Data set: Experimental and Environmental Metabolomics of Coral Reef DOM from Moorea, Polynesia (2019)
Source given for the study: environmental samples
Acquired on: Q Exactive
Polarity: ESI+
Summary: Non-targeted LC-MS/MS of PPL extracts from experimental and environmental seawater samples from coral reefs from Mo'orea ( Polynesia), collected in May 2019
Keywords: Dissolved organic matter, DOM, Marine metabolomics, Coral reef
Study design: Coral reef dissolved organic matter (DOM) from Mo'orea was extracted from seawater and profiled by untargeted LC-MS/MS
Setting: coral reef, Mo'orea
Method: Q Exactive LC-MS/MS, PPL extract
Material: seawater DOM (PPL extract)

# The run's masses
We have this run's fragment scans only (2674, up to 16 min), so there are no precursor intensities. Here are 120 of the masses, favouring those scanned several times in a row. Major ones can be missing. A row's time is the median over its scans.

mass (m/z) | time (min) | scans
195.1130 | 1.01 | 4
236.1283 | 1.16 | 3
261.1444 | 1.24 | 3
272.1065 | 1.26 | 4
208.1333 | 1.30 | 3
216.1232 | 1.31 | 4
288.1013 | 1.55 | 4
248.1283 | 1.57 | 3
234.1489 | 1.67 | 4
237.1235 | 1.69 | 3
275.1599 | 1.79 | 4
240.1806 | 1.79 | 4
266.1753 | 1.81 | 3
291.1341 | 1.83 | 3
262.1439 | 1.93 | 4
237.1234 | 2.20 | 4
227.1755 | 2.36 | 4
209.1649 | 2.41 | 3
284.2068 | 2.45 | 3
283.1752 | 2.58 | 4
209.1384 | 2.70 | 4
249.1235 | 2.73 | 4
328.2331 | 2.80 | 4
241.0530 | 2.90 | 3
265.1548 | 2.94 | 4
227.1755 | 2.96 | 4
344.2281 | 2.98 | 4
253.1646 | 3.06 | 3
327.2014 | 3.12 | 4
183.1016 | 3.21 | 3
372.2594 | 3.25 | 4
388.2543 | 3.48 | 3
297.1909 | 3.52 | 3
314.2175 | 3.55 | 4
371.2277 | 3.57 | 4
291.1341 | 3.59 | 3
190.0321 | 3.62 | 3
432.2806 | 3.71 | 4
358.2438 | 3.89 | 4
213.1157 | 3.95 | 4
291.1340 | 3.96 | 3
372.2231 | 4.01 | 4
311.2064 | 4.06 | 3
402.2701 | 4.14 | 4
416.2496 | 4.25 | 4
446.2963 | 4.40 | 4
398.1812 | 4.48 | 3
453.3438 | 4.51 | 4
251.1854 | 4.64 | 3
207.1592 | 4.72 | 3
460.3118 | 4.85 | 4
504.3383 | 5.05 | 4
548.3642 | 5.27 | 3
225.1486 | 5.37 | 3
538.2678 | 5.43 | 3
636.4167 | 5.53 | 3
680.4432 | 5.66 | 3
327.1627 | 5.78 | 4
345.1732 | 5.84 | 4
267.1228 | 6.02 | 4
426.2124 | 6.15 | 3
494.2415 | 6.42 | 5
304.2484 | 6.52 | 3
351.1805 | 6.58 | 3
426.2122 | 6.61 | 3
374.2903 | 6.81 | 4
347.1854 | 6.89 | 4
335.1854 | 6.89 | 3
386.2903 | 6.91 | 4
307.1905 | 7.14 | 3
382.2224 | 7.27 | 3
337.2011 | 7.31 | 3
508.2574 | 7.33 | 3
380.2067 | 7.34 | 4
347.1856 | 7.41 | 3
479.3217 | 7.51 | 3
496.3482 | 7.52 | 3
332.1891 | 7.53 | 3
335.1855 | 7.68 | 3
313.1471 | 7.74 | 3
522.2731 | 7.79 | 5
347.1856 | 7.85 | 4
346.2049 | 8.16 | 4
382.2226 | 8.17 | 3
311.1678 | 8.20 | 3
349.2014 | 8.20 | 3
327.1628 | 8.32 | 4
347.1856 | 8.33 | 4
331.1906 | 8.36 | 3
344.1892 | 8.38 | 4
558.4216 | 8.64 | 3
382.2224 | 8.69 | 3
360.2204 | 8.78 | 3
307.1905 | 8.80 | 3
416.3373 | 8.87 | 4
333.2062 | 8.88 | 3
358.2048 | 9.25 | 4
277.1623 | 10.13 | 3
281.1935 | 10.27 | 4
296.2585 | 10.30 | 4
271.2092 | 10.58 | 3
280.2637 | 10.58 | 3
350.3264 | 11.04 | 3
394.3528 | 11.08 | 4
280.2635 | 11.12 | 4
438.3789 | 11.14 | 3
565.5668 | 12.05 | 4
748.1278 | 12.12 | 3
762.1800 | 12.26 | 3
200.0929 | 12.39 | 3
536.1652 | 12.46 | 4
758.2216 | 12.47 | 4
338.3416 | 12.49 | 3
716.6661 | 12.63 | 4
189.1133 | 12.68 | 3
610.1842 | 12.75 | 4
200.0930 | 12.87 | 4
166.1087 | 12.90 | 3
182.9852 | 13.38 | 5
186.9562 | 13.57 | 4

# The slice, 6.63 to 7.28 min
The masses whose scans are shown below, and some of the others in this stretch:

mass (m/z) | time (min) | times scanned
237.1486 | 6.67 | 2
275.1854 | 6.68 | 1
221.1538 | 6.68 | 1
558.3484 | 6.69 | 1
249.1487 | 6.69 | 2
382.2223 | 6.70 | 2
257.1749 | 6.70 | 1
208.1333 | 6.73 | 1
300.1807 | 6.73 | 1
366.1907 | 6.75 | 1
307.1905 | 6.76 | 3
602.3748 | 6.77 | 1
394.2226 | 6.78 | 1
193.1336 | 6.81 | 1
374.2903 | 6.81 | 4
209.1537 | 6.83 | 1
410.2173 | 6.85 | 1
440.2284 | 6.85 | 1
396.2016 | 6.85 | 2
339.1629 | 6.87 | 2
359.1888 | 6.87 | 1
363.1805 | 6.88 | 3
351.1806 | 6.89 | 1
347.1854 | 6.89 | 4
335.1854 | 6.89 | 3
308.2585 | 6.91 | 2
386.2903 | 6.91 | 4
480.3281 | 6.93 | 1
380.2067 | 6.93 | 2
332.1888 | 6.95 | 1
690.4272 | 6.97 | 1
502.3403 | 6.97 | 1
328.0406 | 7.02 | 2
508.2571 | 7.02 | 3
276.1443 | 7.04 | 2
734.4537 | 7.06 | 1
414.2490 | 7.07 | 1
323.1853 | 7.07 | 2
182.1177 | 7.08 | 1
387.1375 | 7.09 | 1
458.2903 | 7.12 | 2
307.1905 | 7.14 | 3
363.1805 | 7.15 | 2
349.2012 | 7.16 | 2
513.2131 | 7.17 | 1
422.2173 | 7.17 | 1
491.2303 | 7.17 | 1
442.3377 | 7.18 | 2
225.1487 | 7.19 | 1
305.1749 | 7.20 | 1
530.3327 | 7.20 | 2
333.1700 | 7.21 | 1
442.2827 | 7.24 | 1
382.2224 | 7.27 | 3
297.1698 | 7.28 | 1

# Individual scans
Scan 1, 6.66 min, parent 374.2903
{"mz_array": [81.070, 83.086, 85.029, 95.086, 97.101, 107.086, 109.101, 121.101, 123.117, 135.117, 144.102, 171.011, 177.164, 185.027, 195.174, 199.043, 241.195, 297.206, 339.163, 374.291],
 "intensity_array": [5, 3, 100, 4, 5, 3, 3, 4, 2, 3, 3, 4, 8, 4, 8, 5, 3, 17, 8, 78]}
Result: acylcarnitine; CAR 13:0;O; C20H39NO5; [M+H]+. Only the carbons, unsaturation and extra oxygens of the chain are known.
Peak formulas, by exact mass: 81.070 = C6H9+; 85.029 = C4H5O2+; 95.086 = C7H11+; 97.101 = C7H13+; 177.164 = C13H21+; 195.174 = C13H23O+; 297.206 = C17H29O4+; 374.291 = C20H40NO5+ precursor

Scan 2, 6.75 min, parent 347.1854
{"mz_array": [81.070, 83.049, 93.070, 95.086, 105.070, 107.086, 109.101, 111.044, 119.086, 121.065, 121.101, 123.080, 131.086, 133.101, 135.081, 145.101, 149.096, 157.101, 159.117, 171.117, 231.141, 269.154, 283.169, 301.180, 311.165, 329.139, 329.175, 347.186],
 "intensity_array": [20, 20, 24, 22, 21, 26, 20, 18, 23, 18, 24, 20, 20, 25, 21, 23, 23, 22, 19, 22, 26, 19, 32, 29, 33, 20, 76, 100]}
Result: The ion is C20H27O5+.
Peak formulas, by exact mass: 81.070 = C6H9+; 83.049 = C5H7O+; 93.070 = C7H9+; 95.086 = C7H11+; 105.070 = C8H9+; 107.086 = C8H11+; 109.101 = C8H13+; 111.044 = C6H7O2+; 119.086 = C9H11+; 121.065 = C8H9O+; 123.080 = C8H11O+; 131.086 = C10H11+; 133.101 = C10H13+; 135.081 = C9H11O+; 145.101 = C11H13+; 149.096 = C10H13O+; 157.101 = C12H13+; 159.117 = C12H15+; 171.117 = C13H15+; 269.154 = C18H21O2+; 283.169 = C19H23O2+; 301.180 = C19H25O3+; 311.165 = C20H23O3+; 329.175 = C20H25O4+; 347.186 = C20H27O5+ precursor

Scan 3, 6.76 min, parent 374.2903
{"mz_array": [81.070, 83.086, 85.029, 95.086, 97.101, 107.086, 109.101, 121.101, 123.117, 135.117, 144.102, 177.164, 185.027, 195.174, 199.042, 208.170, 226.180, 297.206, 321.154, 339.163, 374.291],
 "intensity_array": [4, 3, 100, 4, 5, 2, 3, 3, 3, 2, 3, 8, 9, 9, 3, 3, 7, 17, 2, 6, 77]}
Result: acylcarnitine; CAR 13:0;O; C20H39NO5; [M+H]+.
Peak formulas, by exact mass: 81.070 = C6H9+; 85.029 = C4H5O2+; 95.086 = C7H11+; 97.101 = C7H13+; 177.164 = C13H21+; 195.174 = C13H23O+; 226.180 = C13H24NO2+; 297.206 = C17H29O4+; 374.291 = C20H40NO5+ precursor

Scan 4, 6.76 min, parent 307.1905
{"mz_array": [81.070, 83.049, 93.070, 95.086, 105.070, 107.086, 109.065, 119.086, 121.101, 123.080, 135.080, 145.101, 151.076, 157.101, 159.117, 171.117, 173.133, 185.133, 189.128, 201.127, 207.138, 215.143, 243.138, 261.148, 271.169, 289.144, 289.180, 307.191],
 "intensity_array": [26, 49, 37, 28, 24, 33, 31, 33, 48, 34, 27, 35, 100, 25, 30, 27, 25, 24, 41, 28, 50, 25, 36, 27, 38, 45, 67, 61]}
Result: The ion is C18H27O4+.
Peak formulas, by exact mass: 81.070 = C6H9+; 83.049 = C5H7O+; 93.070 = C7H9+; 95.086 = C7H11+; 105.070 = C8H9+; 107.086 = C8H11+; 109.065 = C7H9O+; 119.086 = C9H11+; 123.080 = C8H11O+; 135.080 = C9H11O+; 145.101 = C11H13+; 151.076 = C9H11O2+; 157.101 = C12H13+; 159.117 = C12H15+; 171.117 = C13H15+; 173.133 = C13H17+; 185.133 = C14H17+; 189.128 = C13H17O+; 201.127 = C14H17O+; 207.138 = C13H19O2+; 215.143 = C15H19O+; 243.138 = C16H19O2+; 261.148 = C16H21O3+; 271.169 = C18H23O2+; 289.180 = C18H25O3+; 307.191 = C18H27O4+ precursor

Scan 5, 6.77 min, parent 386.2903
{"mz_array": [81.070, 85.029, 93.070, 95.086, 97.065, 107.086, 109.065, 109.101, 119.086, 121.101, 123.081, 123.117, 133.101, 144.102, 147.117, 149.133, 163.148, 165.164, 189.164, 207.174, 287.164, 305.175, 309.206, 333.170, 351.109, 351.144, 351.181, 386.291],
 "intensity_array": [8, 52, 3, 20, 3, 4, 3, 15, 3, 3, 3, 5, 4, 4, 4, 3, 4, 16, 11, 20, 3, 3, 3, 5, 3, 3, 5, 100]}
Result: [M+H]+ of CAR 14:1;O, C21H39NO5 (rule-based lipid annotation).
Peak formulas, by exact mass: 81.070 = C6H9+; 85.029 = C4H5O2+; 93.070 = C7H9+; 95.086 = C7H11+; 97.065 = C6H9O+; 107.086 = C8H11+; 109.065 = C7H9O+; 109.101 = C8H13+; 119.086 = C9H11+; 123.081 = C8H11O+; 123.117 = C9H15+; 133.101 = C10H13+; 144.102 = C7H14NO2+; 147.117 = C11H15+; 149.133 = C11H17+; 163.148 = C12H19+; 165.164 = C12H21+; 189.164 = C14H21+; 207.174 = C14H23O+; 309.206 = C18H29O4+; 386.291 = C21H40NO5+ precursor

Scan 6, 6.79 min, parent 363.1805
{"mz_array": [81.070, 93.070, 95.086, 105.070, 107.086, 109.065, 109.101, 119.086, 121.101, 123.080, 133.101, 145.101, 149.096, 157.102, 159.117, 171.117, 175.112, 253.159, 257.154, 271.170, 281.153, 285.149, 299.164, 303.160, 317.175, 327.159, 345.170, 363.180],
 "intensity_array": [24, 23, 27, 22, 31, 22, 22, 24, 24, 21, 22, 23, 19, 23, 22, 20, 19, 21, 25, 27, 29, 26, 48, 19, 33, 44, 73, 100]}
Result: The ion is C20H27O6+.
Peak formulas, by exact mass: 81.070 = C6H9+; 93.070 = C7H9+; 95.086 = C7H11+; 105.070 = C8H9+; 107.086 = C8H11+; 109.065 = C7H9O+; 109.101 = C8H13+; 119.086 = C9H11+; 123.080 = C8H11O+; 133.101 = C10H13+; 145.101 = C11H13+; 149.096 = C10H13O+; 157.102 = C12H13+; 159.117 = C12H15+; 171.117 = C13H15+; 175.112 = C12H15O+; 253.159 = C18H21O+; 257.154 = C17H21O2+; 271.170 = C18H23O2+; 281.153 = C19H21O2+; 285.149 = C18H21O3+; 299.164 = C19H23O3+; 303.160 = C18H23O4+; 317.175 = C19H25O4+; 327.159 = C20H23O4+; 345.170 = C20H25O5+; 363.180 = C20H27O6+ precursor

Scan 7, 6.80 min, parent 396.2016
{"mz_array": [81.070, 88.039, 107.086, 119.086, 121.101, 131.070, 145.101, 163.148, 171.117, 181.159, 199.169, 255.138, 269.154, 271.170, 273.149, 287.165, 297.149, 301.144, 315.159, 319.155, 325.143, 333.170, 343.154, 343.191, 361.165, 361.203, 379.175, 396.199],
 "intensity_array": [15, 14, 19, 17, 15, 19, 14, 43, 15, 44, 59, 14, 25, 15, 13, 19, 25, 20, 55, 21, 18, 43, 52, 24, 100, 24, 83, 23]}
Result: The ion is C20H30NO7+.
Peak formulas, by exact mass: 81.070 = C6H9+; 107.086 = C8H11+; 119.086 = C9H11+; 131.070 = C6H11O3+; 145.101 = C11H13+; 163.148 = C12H19+; 171.117 = C13H15+; 181.159 = C12H21O+; 199.169 = C12H23O2+; 255.138 = C17H19O2+; 269.154 = C18H21O2+; 271.170 = C18H23O2+; 273.149 = C17H21O3+; 287.165 = C18H23O3+; 297.149 = C19H21O3+; 301.144 = C18H21O4+; 315.159 = C19H23O4+; 319.155 = C18H23O5+; 325.143 = C20H21O4+; 333.170 = C19H25O5+; 343.154 = C20H23O5+; 361.165 = C20H25O6+; 379.175 = C20H27O7+; 396.199 = C20H30NO7+ precursor

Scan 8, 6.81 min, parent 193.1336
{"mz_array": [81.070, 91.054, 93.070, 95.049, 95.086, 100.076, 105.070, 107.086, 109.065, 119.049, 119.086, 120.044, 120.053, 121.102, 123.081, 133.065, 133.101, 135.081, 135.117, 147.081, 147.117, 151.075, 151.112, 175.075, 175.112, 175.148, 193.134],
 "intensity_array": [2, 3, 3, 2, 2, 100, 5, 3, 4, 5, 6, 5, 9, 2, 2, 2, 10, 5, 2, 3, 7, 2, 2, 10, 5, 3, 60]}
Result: Likely formula C11H16N2O ([M+H]+, ion C11H17N2O+).
Peak formulas, by exact mass: 100.076 = C5H10NO+; 105.070 = C8H9+; 109.065 = C7H9O+; 119.049 = C8H7O+; 119.086 = C9H11+; 120.044 = C7H6NO+; 133.101 = C10H13+; 135.081 = C9H11O+; 193.134 = C11H17N2O+ precursor

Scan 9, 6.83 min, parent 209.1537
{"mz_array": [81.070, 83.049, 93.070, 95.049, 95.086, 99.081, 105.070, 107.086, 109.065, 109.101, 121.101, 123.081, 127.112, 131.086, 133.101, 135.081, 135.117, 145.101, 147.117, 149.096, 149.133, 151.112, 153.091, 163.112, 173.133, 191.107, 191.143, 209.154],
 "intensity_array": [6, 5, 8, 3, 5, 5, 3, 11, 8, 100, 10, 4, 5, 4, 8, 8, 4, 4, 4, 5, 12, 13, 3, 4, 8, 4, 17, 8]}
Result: The ion is C13H21O2+.
Peak formulas, by exact mass: 81.070 = C6H9+; 83.049 = C5H7O+; 93.070 = C7H9+; 95.086 = C7H11+; 99.081 = C6H11O+; 107.086 = C8H11+; 109.065 = C7H9O+; 109.101 = C8H13+; 127.112 = C8H15O+; 131.086 = C10H11+; 133.101 = C10H13+; 135.081 = C9H11O+; 149.096 = C10H13O+; 149.133 = C11H17+; 151.112 = C10H15O+; 163.112 = C11H15O+; 173.133 = C13H17+; 191.143 = C13H19O+; 209.154 = C13H21O2+ precursor

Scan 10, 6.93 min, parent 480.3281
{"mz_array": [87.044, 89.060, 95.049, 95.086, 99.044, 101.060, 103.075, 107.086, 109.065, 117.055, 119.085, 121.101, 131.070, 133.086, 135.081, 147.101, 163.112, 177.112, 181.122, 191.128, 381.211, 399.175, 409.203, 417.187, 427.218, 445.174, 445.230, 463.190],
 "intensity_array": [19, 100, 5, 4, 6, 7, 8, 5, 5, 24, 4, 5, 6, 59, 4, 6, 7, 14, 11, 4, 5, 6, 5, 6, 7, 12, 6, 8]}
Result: Low-mass fragments fit 163.112 C11H15O+, 147.101 C7H15O3+, 133.086 C6H13O3+, 131.070 C6H11O3+, 117.055 C5H9O3+, 107.086 C8H11+, 103.075 C5H11O2+, 101.060 C5H9O2+, 99.044 C5H7O2+, 89.060 C4H9O2+, 87.044 C4H7O2+. Often a marker: 133.086 (polyethylene glycol unit), 89.060 (polyethylene glycol unit); isomers are possible.

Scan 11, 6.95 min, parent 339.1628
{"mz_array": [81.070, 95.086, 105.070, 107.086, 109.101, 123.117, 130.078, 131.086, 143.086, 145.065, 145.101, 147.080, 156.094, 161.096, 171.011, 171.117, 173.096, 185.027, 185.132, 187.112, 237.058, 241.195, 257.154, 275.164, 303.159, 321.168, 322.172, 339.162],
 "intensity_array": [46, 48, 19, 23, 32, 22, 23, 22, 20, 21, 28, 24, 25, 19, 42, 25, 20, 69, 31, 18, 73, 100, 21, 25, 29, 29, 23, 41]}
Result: Candidate ion formulas, none certain: C18H27O4S+ 0.68. Assuming C18H27O4S+: peaks explained: 303.159 C18H23O4+, 275.164 C17H23O3+, 257.154 C17H21O2+, 241.195 C18H25+, 237.058 C12H13O3S+, 187.112 C13H15O+, 185.132 C14H17+, 185.027 C8H9O3S+, 173.096 C12H13O+, 171.117 C13H15+, 171.011 C7H7O3S+, 161.096 C11H13O+, 147.080 C10H11O+, 145.101 C11H13+, 145.065 C10H9O+, 143.086 C11H11+, 131.086 C10H11+, 123.117 C9H15+, 109.101 C8H13+, 107.086 C8H11+, 105.070 C8H9+, 95.086 C7H11+, 81.070 C6H9+.

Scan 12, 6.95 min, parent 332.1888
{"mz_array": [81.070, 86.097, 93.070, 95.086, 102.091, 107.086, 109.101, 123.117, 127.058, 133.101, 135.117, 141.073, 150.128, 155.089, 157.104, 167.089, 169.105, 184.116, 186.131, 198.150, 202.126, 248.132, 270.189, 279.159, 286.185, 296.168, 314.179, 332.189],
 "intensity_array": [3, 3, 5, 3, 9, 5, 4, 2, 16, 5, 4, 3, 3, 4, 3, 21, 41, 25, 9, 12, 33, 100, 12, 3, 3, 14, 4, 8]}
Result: Likely formula C16H29NO4S ([M+H]+, ion C16H30NO4S+).
Peak formulas, by exact mass: 93.070 = C7H9+; 102.091 = C5H12NO+; 107.086 = C8H11+; 127.058 = C7H11S+; 133.101 = C10H13+; 135.117 = C10H15+; 167.089 = C10H15S+; 169.105 = C10H17S+; 184.116 = C10H18NS+; 186.131 = C10H20NS+; 198.150 = C11H20NO2+; 202.126 = C10H20NOS+; 248.132 = C11H22NO3S+; 270.189 = C15H28NOS+; 296.168 = C16H26NO2S+; 332.189 = C16H30NO4S+ precursor

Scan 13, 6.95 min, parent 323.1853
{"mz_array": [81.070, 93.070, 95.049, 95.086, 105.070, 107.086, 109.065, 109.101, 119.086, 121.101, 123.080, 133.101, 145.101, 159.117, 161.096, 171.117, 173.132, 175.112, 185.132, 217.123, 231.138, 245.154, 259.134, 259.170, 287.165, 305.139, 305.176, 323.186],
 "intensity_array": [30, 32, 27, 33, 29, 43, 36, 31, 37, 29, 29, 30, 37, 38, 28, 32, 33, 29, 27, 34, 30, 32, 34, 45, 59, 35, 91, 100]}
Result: Level 3: related to the [M+H]+ ion of Burrodin, C=C1C(=O)OC2CC(C)C3C(O)CC(=O)C3(C)CC12, with +C3H6O (+58.0419 Da). Likely C18H26O5, observed as [M+H]+. The link is tentative.
Peak formulas, by exact mass: 81.070 = C6H9+; 93.070 = C7H9+; 95.049 = C6H7O+; 95.086 = C7H11+; 105.070 = C8H9+; 107.086 = C8H11+; 109.065 = C7H9O+; 109.101 = C8H13+; 119.086 = C9H11+; 123.080 = C8H11O+; 133.101 = C10H13+; 145.101 = C11H13+; 159.117 = C12H15+; 173.132 = C13H17+; 175.112 = C12H15O+; 217.123 = C14H17O2+; 231.138 = C15H19O2+; 245.154 = C16H21O2+; 259.170 = C17H23O2+; 287.165 = C18H23O3+; 305.176 = C18H25O4+; 323.186 = C18H27O5+ precursor

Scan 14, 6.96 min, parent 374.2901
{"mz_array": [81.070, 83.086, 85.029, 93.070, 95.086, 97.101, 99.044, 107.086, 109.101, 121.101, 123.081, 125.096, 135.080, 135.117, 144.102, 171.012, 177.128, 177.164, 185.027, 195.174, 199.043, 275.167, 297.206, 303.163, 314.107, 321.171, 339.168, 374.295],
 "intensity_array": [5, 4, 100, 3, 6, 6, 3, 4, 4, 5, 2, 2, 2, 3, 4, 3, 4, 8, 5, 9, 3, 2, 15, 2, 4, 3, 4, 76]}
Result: acylcarnitine; CAR 13:0;O; C20H39NO5; [M+H]+. Only the carbons, unsaturation and extra oxygens of the chain are known.
Peak formulas, by exact mass: 81.070 = C6H9+; 85.029 = C4H5O2+; 95.086 = C7H11+; 97.101 = C7H13+; 107.086 = C8H11+; 177.164 = C13H21+; 195.174 = C13H23O+; 297.206 = C17H29O4+; 374.295 = C20H40NO5+ precursor

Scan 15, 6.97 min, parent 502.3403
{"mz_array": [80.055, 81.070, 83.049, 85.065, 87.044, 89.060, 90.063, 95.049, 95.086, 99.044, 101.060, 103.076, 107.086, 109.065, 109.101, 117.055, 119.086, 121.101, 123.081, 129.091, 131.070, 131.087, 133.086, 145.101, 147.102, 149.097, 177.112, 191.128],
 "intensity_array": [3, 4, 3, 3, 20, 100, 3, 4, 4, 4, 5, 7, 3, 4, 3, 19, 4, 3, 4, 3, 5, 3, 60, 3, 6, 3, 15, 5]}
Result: Tentative composition C23H52NO8S+. This spectrum alone may not be enough to confirm it.
Peak formulas, by exact mass: 81.070 = C6H9+; 87.044 = C4H7O2+; 89.060 = C4H9O2+; 95.049 = C6H7O+; 95.086 = C7H11+; 101.060 = C5H9O2+; 103.076 = C5H11O2+; 117.055 = C5H9O3+; 119.086 = C9H11+; 131.070 = C6H11O3+; 133.086 = C6H13O3+; 147.102 = C7H15O3+; 177.112 = C8H17O4+; 191.128 = C9H19O4+
Ranked candidates for C23H48O8S [M+NH4]+: 0.33 CCCCCCCCCCCCCCCOCCOCCOCCOCCOS(=O)(=O)O; 0.67 not listed

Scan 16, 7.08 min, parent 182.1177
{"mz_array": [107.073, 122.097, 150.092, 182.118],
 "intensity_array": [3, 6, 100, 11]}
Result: Likely formula C10H15NO2 ([M+H]+, ion C10H16NO2+). Class: Pyridines and derivatives.
Peak formulas, by exact mass: 122.097 = C8H12N+; 150.092 = C9H12NO+; 182.118 = C10H16NO2+ precursor

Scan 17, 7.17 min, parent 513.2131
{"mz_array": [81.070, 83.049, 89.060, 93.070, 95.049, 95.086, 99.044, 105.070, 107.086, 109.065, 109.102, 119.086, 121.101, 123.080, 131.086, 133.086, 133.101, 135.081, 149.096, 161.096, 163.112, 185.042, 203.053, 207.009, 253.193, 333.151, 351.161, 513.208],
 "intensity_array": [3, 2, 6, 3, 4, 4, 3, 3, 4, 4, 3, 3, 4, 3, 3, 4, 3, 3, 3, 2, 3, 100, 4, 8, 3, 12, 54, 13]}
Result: Tentative composition C23H38NaO9S+. Another ion of the same compound would help confirm this.
Peak formulas, by exact mass: 89.060 = C4H9O2+; 133.086 = C6H13O3+; 207.009 = C8H8NaO3S+; 333.151 = C17H26NaO3S+; 351.161 = C17H28NaO4S+; 513.208 = C23H38NaO9S+ precursor

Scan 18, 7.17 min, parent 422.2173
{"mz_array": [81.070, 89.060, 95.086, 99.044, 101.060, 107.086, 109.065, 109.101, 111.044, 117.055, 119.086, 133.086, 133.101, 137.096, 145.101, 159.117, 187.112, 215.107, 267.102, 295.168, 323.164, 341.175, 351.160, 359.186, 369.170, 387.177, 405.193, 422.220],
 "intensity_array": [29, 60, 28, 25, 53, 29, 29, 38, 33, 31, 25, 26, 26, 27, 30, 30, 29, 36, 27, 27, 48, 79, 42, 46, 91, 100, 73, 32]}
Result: Tentative composition C22H32NO7+.
Peak formulas, by exact mass: 81.070 = C6H9+; 89.060 = C4H9O2+; 95.086 = C7H11+; 99.044 = C5H7O2+; 101.060 = C5H9O2+; 107.086 = C8H11+; 109.065 = C7H9O+; 109.101 = C8H13+; 111.044 = C6H7O2+; 117.055 = C5H9O3+; 119.086 = C9H11+; 133.086 = C6H13O3+; 133.101 = C10H13+; 137.096 = C9H13O+; 145.101 = C11H13+; 159.117 = C12H15+; 187.112 = C13H15O+; 215.107 = C14H15O2+; 295.168 = C20H23O2+; 323.164 = C21H23O3+; 341.175 = C21H25O4+; 351.160 = C22H23O4+; 359.186 = C21H27O5+; 369.170 = C22H25O5+; 422.220 = C22H32NO7+ precursor

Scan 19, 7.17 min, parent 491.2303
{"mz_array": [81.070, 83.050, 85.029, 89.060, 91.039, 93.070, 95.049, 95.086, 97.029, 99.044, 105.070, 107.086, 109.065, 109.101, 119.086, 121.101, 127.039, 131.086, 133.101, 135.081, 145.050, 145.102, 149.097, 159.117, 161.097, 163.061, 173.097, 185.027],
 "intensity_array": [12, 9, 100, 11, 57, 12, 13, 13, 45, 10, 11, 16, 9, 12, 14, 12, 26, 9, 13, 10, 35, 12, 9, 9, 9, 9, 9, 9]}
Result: Tentative composition C23H39O9S+. Another ion of the same compound would help confirm this.
Peak formulas, by exact mass: 81.070 = C6H9+; 83.050 = C5H7O+; 85.029 = C4H5O2+; 89.060 = C4H9O2+; 91.039 = C3H7O3+; 93.070 = C7H9+; 95.049 = C6H7O+; 95.086 = C7H11+; 97.029 = C5H5O2+; 99.044 = C5H7O2+; 105.070 = C8H9+; 107.086 = C8H11+; 109.065 = C7H9O+; 109.101 = C8H13+; 119.086 = C9H11+; 127.039 = C6H7O3+; 131.086 = C10H11+; 133.101 = C10H13+; 135.081 = C9H11O+; 145.050 = C6H9O4+; 145.102 = C11H13+; 149.097 = C10H13O+; 159.117 = C12H15+; 161.097 = C11H13O+; 163.061 = C6H11O5+; 173.097 = C12H13O+; 185.027 = C8H9O3S+

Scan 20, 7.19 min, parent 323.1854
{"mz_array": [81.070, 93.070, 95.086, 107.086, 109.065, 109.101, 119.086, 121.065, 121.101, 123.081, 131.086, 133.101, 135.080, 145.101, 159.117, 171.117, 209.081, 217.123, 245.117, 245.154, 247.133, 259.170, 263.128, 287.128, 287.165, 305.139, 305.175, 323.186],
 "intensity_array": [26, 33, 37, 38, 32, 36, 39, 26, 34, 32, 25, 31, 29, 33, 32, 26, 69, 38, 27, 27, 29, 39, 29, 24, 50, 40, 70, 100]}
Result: The ion is C18H27O5+.
Peak formulas, by exact mass: 81.070 = C6H9+; 93.070 = C7H9+; 95.086 = C7H11+; 107.086 = C8H11+; 109.065 = C7H9O+; 109.101 = C8H13+; 119.086 = C9H11+; 121.065 = C8H9O+; 123.081 = C8H11O+; 131.086 = C10H11+; 133.101 = C10H13+; 135.080 = C9H11O+; 145.101 = C11H13+; 159.117 = C12H15+; 171.117 = C13H15+; 209.081 = C11H13O4+; 217.123 = C14H17O2+; 245.117 = C15H17O3+; 245.154 = C16H21O2+; 247.133 = C15H19O3+; 259.170 = C17H23O2+; 263.128 = C15H19O4+; 287.165 = C18H23O3+; 305.175 = C18H25O4+; 323.186 = C18H27O5+ precursor

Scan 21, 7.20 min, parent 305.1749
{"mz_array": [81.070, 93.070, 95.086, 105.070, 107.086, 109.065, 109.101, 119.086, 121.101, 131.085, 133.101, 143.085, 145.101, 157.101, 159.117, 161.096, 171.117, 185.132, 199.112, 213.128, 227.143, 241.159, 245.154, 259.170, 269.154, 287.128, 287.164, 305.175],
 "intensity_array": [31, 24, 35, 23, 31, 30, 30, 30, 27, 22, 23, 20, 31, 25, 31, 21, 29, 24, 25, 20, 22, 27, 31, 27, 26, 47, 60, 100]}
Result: The ion is C18H25O4+.
Peak formulas, by exact mass: 81.070 = C6H9+; 93.070 = C7H9+; 95.086 = C7H11+; 105.070 = C8H9+; 107.086 = C8H11+; 109.065 = C7H9O+; 109.101 = C8H13+; 119.086 = C9H11+; 131.085 = C10H11+; 133.101 = C10H13+; 143.085 = C11H11+; 145.101 = C11H13+; 157.101 = C12H13+; 159.117 = C12H15+; 161.096 = C11H13O+; 171.117 = C13H15+; 185.132 = C14H17+; 199.112 = C14H15O+; 213.128 = C15H17O+; 227.143 = C16H19O+; 241.159 = C17H21O+; 245.154 = C16H21O2+; 259.170 = C17H23O2+; 269.154 = C18H21O2+; 287.164 = C18H23O3+; 305.175 = C18H25O4+ precursor
Ranked candidates for C18H24O4 [M+H]+: 0.22 C=C1CCC(C2CC(=O)OC2=O)C(=O)CCC2C1CC2(C)C; 0.78 not listed

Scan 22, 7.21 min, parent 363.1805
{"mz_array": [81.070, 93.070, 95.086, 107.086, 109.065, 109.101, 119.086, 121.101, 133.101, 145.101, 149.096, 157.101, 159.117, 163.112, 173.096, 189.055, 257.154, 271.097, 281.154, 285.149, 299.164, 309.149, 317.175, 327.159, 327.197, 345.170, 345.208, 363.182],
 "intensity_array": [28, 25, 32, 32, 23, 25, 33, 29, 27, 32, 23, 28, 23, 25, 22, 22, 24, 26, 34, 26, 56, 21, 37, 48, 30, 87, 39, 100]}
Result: The ion is C20H27O6+.
Peak formulas, by exact mass: 81.070 = C6H9+; 93.070 = C7H9+; 95.086 = C7H11+; 107.086 = C8H11+; 109.065 = C7H9O+; 109.101 = C8H13+; 119.086 = C9H11+; 133.101 = C10H13+; 145.101 = C11H13+; 149.096 = C10H13O+; 157.101 = C12H13+; 159.117 = C12H15+; 163.112 = C11H15O+; 173.096 = C12H13O+; 189.055 = C11H9O3+; 257.154 = C17H21O2+; 281.154 = C19H21O2+; 285.149 = C18H21O3+; 299.164 = C19H23O3+; 309.149 = C20H21O3+; 317.175 = C19H25O4+; 327.159 = C20H23O4+; 345.170 = C20H25O5+; 363.182 = C20H27O6+ precursor

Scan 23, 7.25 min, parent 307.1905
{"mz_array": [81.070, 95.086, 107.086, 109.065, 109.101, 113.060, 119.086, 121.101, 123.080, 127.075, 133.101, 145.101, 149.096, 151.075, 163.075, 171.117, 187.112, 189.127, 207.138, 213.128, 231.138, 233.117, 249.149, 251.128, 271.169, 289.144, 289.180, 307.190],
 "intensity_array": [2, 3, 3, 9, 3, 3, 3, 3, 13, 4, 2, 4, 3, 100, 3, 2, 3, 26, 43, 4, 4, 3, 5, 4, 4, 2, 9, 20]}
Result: The ion is C18H27O4+.
Peak formulas, by exact mass: 109.065 = C7H9O+; 123.080 = C8H11O+; 151.075 = C9H11O2+; 189.127 = C13H17O+; 207.138 = C13H19O2+; 231.138 = C15H19O2+; 249.149 = C15H21O3+; 289.180 = C18H25O3+; 307.190 = C18H27O4+ precursor

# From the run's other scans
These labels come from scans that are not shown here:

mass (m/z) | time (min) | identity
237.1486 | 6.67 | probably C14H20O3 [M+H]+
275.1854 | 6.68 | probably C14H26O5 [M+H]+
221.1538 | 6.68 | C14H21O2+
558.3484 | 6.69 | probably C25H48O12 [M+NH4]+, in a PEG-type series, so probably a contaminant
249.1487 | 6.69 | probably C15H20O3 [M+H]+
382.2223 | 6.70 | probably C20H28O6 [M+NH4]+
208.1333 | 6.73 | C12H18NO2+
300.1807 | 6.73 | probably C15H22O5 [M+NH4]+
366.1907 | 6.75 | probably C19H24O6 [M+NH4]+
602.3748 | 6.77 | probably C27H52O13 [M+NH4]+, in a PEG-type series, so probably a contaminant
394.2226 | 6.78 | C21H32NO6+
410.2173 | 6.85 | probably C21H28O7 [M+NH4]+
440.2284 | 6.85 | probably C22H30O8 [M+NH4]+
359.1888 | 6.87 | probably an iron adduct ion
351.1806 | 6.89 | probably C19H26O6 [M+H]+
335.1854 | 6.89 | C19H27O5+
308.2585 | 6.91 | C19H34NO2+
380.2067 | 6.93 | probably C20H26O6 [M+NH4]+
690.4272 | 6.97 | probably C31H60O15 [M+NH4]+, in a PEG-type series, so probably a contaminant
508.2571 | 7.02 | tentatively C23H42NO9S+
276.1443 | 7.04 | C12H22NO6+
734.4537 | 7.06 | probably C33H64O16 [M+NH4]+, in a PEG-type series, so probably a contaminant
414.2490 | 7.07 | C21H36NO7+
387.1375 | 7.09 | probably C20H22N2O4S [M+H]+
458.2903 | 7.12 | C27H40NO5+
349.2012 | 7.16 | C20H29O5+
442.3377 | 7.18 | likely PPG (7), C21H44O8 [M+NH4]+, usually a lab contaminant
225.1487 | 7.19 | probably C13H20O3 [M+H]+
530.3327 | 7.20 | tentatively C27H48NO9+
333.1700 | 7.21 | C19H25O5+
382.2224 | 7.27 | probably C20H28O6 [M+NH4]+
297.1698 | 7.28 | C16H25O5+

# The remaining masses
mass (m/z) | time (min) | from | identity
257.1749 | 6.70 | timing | probably [M+H-H2O]+ of the molecule that gives 275.1854 (C14H26O5)
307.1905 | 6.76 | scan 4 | C18H27O4+
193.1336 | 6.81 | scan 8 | probably C11H16N2O [M+H]+
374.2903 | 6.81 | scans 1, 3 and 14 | CAR 13:0;O, C20H39NO5 [M+H]+
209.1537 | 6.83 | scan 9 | C13H21O2+
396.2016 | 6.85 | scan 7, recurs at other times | C20H30NO7+ (perhaps background, or a peak's tail)
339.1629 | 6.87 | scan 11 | unassigned
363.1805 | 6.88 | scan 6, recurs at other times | C20H27O6+ (perhaps background, or a peak's tail)
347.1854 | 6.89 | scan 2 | C20H27O5+
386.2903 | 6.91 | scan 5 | CAR 14:1;O, C21H39NO5 [M+H]+
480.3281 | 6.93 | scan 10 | unassigned
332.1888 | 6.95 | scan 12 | probably C16H29NO4S [M+H]+
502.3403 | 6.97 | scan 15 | tentatively C23H52NO8S+
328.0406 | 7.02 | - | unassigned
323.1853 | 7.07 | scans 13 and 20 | probably C18H26O5 [M+H]+
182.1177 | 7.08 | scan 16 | probably C10H15NO2 [M+H]+
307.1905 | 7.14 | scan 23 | C18H27O4+
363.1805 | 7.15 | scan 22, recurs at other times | C20H27O6+ (perhaps background, or a peak's tail)
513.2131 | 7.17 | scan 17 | tentatively C23H38NaO9S+
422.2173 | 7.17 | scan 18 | tentatively C22H32NO7+
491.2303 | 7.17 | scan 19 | tentatively C23H39O9S+
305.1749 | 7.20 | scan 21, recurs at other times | C18H25O4+ (perhaps background, or a peak's tail)
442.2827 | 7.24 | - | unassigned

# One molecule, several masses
- At 6.68 min, 2 masses probably come from one molecule, C14H26O5: 275.1854 [M+H]+ and 257.1749 [M+H-H2O]+.